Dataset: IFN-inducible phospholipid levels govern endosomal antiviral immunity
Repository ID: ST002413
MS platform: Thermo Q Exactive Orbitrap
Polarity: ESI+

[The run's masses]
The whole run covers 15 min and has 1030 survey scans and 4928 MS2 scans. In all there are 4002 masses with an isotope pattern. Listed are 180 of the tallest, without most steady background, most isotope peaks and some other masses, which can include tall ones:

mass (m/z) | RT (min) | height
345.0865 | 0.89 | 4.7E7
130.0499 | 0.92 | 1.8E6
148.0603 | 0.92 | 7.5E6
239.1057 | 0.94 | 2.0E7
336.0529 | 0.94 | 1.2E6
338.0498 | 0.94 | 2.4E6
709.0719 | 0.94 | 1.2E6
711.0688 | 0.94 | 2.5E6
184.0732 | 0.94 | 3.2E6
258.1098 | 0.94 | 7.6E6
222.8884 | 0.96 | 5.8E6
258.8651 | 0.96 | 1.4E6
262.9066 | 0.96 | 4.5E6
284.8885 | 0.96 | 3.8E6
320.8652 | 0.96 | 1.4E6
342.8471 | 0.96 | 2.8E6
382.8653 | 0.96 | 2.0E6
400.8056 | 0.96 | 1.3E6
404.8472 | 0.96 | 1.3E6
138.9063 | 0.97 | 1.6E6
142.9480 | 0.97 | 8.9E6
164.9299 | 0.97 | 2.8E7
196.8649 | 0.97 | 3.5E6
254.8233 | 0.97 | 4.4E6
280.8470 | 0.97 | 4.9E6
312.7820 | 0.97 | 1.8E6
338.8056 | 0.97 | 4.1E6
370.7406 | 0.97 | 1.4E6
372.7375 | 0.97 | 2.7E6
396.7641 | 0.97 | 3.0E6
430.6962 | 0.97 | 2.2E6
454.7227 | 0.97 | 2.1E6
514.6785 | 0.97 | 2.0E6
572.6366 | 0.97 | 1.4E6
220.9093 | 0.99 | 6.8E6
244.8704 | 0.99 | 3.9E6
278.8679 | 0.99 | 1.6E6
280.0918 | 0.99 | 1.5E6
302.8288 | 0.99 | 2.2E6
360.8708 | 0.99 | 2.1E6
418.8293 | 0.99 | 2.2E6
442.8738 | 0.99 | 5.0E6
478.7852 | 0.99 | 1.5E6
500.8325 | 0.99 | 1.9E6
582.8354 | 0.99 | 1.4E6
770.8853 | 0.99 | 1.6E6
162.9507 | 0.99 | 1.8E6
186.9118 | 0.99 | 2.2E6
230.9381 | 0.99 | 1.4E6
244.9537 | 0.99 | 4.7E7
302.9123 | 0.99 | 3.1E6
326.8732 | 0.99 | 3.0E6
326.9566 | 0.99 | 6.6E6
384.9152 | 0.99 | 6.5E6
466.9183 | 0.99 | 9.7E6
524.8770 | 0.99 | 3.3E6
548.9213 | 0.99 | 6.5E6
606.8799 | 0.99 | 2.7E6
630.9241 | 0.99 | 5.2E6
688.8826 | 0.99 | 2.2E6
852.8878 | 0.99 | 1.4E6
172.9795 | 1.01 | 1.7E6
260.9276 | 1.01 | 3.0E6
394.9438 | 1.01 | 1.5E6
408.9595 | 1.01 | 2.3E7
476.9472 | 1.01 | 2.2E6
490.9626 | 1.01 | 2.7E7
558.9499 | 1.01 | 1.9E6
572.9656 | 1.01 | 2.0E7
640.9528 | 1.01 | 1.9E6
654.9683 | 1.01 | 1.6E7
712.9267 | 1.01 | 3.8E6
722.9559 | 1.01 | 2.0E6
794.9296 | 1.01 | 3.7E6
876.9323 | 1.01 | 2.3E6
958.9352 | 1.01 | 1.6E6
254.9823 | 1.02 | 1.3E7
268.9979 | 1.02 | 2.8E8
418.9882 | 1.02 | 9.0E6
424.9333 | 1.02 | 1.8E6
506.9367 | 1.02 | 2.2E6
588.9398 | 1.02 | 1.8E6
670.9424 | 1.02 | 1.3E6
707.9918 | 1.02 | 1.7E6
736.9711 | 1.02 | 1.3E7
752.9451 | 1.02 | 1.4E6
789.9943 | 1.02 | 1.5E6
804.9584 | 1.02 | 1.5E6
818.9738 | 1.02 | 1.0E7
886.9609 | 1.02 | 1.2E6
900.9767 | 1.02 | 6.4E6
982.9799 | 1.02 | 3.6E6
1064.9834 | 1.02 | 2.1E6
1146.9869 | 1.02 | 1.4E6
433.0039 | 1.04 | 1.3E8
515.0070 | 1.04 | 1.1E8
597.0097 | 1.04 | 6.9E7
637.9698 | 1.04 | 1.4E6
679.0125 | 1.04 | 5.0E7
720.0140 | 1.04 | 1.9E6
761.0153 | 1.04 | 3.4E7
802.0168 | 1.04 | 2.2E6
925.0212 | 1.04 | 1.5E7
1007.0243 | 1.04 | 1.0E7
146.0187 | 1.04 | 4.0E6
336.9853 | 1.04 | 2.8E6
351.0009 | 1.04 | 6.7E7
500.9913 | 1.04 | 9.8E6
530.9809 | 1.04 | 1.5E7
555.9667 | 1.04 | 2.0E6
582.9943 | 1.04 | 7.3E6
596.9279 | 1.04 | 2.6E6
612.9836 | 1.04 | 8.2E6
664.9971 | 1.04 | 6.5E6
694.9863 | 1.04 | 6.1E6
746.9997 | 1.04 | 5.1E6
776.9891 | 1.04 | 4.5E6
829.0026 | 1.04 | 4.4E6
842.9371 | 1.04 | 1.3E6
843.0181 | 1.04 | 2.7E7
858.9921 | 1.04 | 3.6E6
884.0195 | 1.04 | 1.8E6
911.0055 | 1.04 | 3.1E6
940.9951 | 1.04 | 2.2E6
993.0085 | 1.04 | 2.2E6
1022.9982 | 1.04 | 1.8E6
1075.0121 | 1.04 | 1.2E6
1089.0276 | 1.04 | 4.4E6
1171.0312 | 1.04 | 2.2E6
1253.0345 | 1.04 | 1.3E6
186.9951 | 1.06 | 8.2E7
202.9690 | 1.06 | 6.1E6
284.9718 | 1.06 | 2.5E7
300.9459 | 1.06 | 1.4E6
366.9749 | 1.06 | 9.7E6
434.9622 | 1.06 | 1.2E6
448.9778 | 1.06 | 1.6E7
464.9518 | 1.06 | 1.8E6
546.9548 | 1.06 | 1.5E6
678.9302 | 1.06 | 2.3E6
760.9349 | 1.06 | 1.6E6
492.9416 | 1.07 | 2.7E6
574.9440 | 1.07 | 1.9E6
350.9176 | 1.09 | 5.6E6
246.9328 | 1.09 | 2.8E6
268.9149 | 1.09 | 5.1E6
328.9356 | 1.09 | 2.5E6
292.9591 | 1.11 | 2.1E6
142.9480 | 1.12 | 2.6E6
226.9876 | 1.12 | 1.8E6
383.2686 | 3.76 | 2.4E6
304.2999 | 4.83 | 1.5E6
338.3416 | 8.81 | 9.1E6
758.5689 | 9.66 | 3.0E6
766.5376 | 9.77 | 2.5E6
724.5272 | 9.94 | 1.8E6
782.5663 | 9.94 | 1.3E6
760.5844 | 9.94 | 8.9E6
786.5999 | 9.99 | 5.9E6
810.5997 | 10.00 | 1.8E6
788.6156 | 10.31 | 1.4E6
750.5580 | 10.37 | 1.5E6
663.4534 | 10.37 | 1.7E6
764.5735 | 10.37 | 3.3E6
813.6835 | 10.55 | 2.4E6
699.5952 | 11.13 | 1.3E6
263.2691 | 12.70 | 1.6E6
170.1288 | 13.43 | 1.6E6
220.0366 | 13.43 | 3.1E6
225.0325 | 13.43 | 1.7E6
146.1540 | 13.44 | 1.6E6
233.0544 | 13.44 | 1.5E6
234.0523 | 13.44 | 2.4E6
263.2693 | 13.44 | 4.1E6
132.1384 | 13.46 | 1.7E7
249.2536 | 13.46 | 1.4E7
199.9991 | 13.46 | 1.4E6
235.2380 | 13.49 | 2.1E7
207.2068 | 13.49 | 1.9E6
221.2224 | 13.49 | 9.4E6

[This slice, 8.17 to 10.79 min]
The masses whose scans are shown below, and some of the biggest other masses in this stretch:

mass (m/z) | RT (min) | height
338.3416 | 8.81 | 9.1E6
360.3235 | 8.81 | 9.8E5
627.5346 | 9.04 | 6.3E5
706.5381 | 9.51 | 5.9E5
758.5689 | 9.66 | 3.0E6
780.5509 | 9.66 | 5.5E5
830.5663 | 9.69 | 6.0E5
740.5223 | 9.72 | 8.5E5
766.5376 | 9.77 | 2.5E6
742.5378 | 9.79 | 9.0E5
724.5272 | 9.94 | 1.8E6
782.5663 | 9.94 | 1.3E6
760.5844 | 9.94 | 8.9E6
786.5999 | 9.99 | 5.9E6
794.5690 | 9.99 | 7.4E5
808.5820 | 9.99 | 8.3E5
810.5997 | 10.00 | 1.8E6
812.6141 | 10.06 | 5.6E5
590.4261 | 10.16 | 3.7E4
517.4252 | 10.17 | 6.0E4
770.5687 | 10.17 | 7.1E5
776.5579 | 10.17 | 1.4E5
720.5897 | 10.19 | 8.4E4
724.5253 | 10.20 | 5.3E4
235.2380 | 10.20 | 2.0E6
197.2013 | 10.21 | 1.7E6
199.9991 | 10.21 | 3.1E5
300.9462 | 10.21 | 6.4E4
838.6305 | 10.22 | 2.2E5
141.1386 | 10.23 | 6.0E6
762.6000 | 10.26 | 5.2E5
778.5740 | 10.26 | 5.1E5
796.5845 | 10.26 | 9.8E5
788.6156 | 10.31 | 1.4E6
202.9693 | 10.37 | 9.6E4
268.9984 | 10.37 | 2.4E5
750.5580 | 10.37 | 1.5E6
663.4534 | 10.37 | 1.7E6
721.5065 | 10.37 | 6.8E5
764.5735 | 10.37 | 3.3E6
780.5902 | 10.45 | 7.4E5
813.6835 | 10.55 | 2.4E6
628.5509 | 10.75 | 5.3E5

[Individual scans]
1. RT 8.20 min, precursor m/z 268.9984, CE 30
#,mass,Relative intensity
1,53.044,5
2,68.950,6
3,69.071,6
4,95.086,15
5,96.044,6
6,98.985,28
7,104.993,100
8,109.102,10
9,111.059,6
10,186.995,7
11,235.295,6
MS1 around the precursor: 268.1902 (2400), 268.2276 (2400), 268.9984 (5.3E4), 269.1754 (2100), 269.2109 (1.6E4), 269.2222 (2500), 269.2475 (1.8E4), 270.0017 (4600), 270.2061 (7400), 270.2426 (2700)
Probably not a sample metabolite as such: salt cluster ion, C6H9O6Na4+. Confidence 0.97.

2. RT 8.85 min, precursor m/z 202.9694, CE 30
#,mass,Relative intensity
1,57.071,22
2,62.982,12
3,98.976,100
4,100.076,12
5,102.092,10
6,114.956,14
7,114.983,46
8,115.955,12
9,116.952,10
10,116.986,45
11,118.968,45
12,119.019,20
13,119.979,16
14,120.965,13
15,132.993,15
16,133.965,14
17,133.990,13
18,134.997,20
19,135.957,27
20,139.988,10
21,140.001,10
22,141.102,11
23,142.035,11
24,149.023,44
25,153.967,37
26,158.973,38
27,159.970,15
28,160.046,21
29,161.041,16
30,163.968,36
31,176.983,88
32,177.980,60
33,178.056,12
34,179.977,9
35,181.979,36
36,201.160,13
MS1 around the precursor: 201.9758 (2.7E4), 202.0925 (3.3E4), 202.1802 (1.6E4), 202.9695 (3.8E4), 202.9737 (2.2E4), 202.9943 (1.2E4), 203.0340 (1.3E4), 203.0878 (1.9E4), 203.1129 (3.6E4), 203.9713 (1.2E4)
Reads as inorganic or metal-containing ion. Confidence 0.80. The spectrum may be mixed.

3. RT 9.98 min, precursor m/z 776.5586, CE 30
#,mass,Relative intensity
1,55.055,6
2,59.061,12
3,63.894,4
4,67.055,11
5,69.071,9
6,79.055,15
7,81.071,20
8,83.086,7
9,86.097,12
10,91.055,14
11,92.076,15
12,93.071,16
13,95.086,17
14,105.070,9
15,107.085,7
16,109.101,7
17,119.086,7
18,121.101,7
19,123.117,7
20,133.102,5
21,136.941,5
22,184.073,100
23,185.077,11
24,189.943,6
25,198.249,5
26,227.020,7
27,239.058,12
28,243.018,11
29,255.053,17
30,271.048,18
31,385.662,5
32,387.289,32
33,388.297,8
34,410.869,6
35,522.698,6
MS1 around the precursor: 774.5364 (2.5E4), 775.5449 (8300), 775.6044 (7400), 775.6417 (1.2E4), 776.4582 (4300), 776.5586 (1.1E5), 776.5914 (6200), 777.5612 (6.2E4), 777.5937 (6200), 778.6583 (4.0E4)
Ion formula C45H79NO7P+; adduct and structure open. Confidence 0.92.
Peaks:
55.055 C4H7+
67.055 C5H7+
69.071 C5H9+
79.055 C6H7+
81.071 C6H9+
83.086 C6H11+
86.097 C5H12N+
91.055 C7H7+
93.071 C7H9+
95.086 C7H11+
105.070 C8H9+
107.085 C8H11+
109.101 C8H13+
119.086 C9H11+
121.101 C9H13+
123.117 C9H15+
133.102 C10H13+
184.073 C5H15NO4P+
255.053 C14H9NO4+•

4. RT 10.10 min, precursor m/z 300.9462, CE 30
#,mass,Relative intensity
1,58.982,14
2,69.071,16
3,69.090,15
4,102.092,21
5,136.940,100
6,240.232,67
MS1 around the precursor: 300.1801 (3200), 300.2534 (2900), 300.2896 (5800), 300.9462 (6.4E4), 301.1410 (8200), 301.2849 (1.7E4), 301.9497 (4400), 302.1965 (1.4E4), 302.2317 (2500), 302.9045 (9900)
By mass alone: 69.071 C5H9+.

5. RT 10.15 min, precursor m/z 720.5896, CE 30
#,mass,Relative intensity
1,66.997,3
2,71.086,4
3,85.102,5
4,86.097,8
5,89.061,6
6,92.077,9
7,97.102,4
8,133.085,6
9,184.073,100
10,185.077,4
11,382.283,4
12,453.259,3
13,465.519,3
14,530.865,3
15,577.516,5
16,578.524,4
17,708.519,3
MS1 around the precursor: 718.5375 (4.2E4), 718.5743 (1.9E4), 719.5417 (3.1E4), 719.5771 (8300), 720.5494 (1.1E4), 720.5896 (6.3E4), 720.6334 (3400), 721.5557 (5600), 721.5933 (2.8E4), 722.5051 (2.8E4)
Lipid: PC O-32:0 (C40H82NO7P, [M+H]+).
Peaks:
71.086 C5H11+
85.102 C6H13+
86.097 C5H12N+
184.073 C5H15NO4P+

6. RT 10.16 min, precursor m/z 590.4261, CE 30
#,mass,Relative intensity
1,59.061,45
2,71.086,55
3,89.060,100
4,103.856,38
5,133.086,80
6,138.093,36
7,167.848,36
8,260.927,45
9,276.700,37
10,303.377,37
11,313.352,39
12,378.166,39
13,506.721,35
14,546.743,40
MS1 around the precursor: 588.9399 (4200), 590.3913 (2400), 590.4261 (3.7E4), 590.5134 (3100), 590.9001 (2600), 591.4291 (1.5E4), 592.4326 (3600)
Tentatively CCCCCCCCCc1ccc(OCCOCCOCCOCCOCCOCCOCCOCCO)cc1 (C31H56O9, [M+NH4]+). Much of the strong signal is not assigned to this ion.

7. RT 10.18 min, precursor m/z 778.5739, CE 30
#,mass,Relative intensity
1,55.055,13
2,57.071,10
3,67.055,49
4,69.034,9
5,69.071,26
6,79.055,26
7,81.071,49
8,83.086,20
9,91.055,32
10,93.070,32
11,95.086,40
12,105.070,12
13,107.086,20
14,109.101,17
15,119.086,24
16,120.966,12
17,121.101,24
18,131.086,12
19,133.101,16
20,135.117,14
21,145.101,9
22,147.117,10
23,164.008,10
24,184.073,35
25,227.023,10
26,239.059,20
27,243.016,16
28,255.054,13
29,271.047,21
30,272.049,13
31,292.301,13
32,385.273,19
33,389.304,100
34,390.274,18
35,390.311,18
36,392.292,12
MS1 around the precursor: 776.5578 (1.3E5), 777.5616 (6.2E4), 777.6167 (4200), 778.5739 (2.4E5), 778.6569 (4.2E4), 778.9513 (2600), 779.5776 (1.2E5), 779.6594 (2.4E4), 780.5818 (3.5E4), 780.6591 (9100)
Best ion formula, uncertain: C45H81NO7P+. Confidence 0.86.
Peaks:
55.055 C4H7+
57.071 C4H9+
67.055 C5H7+
69.034 C4H5O+
69.071 C5H9+
79.055 C6H7+
81.071 C6H9+
83.086 C6H11+
91.055 C7H7+
93.070 C7H9+
95.086 C7H11+
105.070 C8H9+
107.086 C8H11+
109.101 C8H13+
119.086 C9H11+
121.101 C9H13+
131.086 C10H11+
133.101 C10H13+
135.117 C10H15+
145.101 C11H13+
147.117 C11H15+
239.059 C14H9NO3+•
255.054 C14H9NO4+•
272.049 C14H11NO3P+
292.301 C20H38N+
385.273 C18H42O6P+

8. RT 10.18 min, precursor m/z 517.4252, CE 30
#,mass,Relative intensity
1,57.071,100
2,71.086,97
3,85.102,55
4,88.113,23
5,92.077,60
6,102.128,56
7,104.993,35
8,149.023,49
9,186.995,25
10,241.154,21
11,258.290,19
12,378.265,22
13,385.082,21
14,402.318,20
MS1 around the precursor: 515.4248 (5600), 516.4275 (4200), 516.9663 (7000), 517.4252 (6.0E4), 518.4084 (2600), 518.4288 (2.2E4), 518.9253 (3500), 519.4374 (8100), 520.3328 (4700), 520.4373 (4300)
Best ion formula, uncertain: C33H57O4+. Confidence 0.64.
Peaks:
57.071 C4H9+
71.086 C5H11+
85.102 C6H13+
149.023 C8H5O3+

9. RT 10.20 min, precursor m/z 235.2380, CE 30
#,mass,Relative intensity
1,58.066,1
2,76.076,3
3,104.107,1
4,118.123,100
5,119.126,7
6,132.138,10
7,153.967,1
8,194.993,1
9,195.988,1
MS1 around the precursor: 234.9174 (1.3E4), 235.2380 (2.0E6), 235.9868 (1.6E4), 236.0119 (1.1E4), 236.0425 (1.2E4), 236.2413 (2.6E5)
Best ion formula, uncertain: C12H31N2O2+. This spectrum alone may not be enough to confirm it. Confidence 0.67.
Peaks:
118.123 C6H16NO+
132.138 C7H18NO+

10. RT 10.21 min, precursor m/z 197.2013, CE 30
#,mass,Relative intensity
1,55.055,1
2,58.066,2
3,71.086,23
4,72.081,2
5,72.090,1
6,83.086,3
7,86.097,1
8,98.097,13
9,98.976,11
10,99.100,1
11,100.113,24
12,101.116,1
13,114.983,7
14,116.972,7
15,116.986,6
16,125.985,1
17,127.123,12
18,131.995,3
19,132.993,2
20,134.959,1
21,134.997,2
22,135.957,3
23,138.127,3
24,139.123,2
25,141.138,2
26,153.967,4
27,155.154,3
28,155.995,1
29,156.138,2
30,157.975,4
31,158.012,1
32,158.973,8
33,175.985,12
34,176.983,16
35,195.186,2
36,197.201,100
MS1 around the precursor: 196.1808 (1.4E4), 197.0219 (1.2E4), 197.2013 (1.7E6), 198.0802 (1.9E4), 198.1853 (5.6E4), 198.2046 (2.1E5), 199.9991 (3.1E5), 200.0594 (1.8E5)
Best ion formula, uncertain: C12H25N2+. This spectrum alone may not be enough to confirm it.

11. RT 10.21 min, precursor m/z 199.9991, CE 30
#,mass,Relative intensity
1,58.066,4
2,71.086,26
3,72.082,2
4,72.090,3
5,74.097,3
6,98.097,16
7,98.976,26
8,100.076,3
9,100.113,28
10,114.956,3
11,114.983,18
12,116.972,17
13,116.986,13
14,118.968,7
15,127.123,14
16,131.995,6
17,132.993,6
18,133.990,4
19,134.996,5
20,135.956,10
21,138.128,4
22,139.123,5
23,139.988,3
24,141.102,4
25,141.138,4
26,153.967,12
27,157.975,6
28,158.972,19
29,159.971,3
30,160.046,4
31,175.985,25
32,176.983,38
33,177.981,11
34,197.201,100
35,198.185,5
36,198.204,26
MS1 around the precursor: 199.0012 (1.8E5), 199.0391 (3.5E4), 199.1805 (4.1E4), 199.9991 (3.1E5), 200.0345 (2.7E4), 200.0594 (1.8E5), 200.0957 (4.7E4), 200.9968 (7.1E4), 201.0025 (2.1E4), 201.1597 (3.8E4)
Unknown. The spectrum may be mixed.

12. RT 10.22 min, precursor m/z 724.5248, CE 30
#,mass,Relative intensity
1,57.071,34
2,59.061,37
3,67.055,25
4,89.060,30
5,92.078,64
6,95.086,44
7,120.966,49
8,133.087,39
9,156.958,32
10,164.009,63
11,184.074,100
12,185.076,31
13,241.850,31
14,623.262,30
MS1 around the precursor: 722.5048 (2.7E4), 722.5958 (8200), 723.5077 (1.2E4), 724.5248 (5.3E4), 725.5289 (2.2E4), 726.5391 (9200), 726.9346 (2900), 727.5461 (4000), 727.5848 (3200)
Best ion formula, uncertain: C39H76NNaO7P+. This scan alone may not settle the call. Confidence 0.88.
Peaks:
57.071 C4H9+
67.055 C5H7+
95.086 C7H11+
164.009 C2H8NNaO4P+

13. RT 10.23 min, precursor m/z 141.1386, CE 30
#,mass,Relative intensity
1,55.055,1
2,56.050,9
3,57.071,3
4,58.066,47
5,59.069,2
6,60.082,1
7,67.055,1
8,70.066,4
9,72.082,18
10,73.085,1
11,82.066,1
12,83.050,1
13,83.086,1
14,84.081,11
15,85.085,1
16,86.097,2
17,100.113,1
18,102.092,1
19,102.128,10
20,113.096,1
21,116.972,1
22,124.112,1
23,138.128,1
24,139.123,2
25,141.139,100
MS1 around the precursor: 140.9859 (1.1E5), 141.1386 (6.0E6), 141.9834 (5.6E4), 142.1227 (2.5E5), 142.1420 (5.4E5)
C8H17N2+; most likely C8H16N2 as [M+H]+. No structure assigned. Confidence 0.72.
Peaks:
56.050 C3H6N+ (loss of C5H11N)
57.071 C4H9+ (loss of C4H8N2)
58.066 C3H8N+ (loss of C5H9N)
70.066 C4H8N+ (loss of C4H9N)
72.082 C4H10N+ (loss of C4H7N)
84.081 C5H10N+ (loss of C3H7N)
86.097 C5H12N+ (loss of C3H5N)
102.128 C6H16N+ (loss of C2HN)
141.139 precursor

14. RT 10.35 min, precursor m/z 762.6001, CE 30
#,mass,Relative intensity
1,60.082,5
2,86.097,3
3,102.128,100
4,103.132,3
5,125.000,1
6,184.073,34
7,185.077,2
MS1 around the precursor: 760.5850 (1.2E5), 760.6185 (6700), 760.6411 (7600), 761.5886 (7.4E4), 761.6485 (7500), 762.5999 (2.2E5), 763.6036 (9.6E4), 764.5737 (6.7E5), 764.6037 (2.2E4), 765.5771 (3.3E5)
C42H85NO8P+; most likely C42H84NO8P as [M+H]+. No structure assigned. Confidence 0.76. Class: Glycerophospholipids.
Peaks:
60.082 C3H10N+
102.128 C6H16N+
184.073 C5H15NO4P+

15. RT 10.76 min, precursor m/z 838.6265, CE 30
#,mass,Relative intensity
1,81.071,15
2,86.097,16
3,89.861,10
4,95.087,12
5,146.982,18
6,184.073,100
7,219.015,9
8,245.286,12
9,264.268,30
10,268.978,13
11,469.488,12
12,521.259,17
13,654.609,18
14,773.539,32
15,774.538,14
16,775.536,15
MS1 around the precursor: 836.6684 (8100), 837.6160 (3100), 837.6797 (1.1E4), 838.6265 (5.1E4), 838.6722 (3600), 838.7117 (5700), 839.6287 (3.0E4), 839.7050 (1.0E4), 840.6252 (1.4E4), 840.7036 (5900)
Best ion formula, uncertain: C46H90NNaO8P+. Another ion of the same compound would help confirm this. Confidence 0.81.
Peaks:
81.071 C6H9+
86.097 C5H12N+
95.087 C7H11+
146.982 C2H5NaO4P+
264.268 C16H35NNa+

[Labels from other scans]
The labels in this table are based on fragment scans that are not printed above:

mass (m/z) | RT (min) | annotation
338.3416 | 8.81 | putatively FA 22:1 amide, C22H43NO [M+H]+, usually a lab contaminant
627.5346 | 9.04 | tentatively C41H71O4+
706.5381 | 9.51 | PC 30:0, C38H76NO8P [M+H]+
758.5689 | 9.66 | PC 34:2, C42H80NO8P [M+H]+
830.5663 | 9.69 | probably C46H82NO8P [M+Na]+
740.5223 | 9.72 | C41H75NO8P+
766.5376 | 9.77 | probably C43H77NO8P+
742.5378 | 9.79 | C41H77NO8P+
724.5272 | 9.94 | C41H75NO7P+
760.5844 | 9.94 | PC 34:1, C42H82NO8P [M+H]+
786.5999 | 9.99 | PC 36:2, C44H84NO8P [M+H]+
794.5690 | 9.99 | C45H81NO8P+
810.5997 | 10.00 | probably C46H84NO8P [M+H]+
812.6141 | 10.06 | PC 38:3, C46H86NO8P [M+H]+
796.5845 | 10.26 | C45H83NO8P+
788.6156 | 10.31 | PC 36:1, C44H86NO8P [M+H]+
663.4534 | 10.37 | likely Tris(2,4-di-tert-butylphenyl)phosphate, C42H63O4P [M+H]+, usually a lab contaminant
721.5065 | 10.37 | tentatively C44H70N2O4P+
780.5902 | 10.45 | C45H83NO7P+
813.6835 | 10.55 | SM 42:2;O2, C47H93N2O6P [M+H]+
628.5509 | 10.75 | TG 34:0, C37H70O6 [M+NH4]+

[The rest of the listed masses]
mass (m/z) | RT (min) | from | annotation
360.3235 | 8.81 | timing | probably [M+Na]+ of the molecule that gives 338.3416 (putatively FA 22:1 amide), usually a lab contaminant
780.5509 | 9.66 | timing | probably [M+Na]+ of the molecule that gives 758.5689 (PC 34:2)
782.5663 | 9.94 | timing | probably [M+Na]+ of the molecule that gives 760.5844 (PC 34:1)
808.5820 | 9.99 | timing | probably [M+Na]+ of the molecule that gives 786.5999 (PC 36:2)
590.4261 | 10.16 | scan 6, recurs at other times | tentatively CCCCCCCCCc1ccc(OCCOCCOCCOCCOCCOCCOCCOCCO)cc1, C31H56O9 [M+NH4]+ (the spectrum may be mixed), usually a lab contaminant (perhaps background, or a peak's tail)
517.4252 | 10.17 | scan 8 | tentatively C33H57O4+
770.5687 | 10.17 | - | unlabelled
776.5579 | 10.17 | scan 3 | C45H79NO7P+
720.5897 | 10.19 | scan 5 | PC O-32:0, C40H82NO7P [M+H]+
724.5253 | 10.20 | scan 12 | tentatively C39H76NNaO7P+
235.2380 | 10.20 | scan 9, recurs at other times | tentatively C12H31N2O2+ (perhaps background, or a peak's tail)
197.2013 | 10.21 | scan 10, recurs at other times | tentatively C12H25N2+ (perhaps background, or a peak's tail)
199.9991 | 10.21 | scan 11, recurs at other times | unlabelled (perhaps background, or a peak's tail)
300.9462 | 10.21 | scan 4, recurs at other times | unlabelled (perhaps background, or a peak's tail)
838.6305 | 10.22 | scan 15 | tentatively C46H90NNaO8P+
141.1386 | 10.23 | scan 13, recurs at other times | probably C8H16N2 [M+H]+ (perhaps background, or a peak's tail)
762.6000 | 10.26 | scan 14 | probably C42H84NO8P [M+H]+
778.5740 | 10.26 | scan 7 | tentatively C45H81NO7P+
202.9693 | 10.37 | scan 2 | probably an inorganic or metal-containing ion
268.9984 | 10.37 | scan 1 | probably a salt cluster ion
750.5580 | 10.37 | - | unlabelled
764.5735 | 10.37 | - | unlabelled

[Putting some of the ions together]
- At 8.81 min, 2 masses probably come from one molecule, putatively FA 22:1 amide (C22H43NO), usually a lab contaminant: 338.3416 [M+H]+ and 360.3235 [M+Na]+.
- At 9.66 min, 2 masses probably come from one molecule, PC 34:2 (C42H80NO8P): 758.5689 [M+H]+ and 780.5509 [M+Na]+.
- At 9.94 min, 2 masses probably come from one molecule, PC 34:1 (C42H82NO8P): 760.5844 [M+H]+ and 782.5663 [M+Na]+.
- At 9.99 min, 2 masses probably come from one molecule, PC 36:2 (C44H84NO8P): 786.5999 [M+H]+ and 808.5820 [M+Na]+.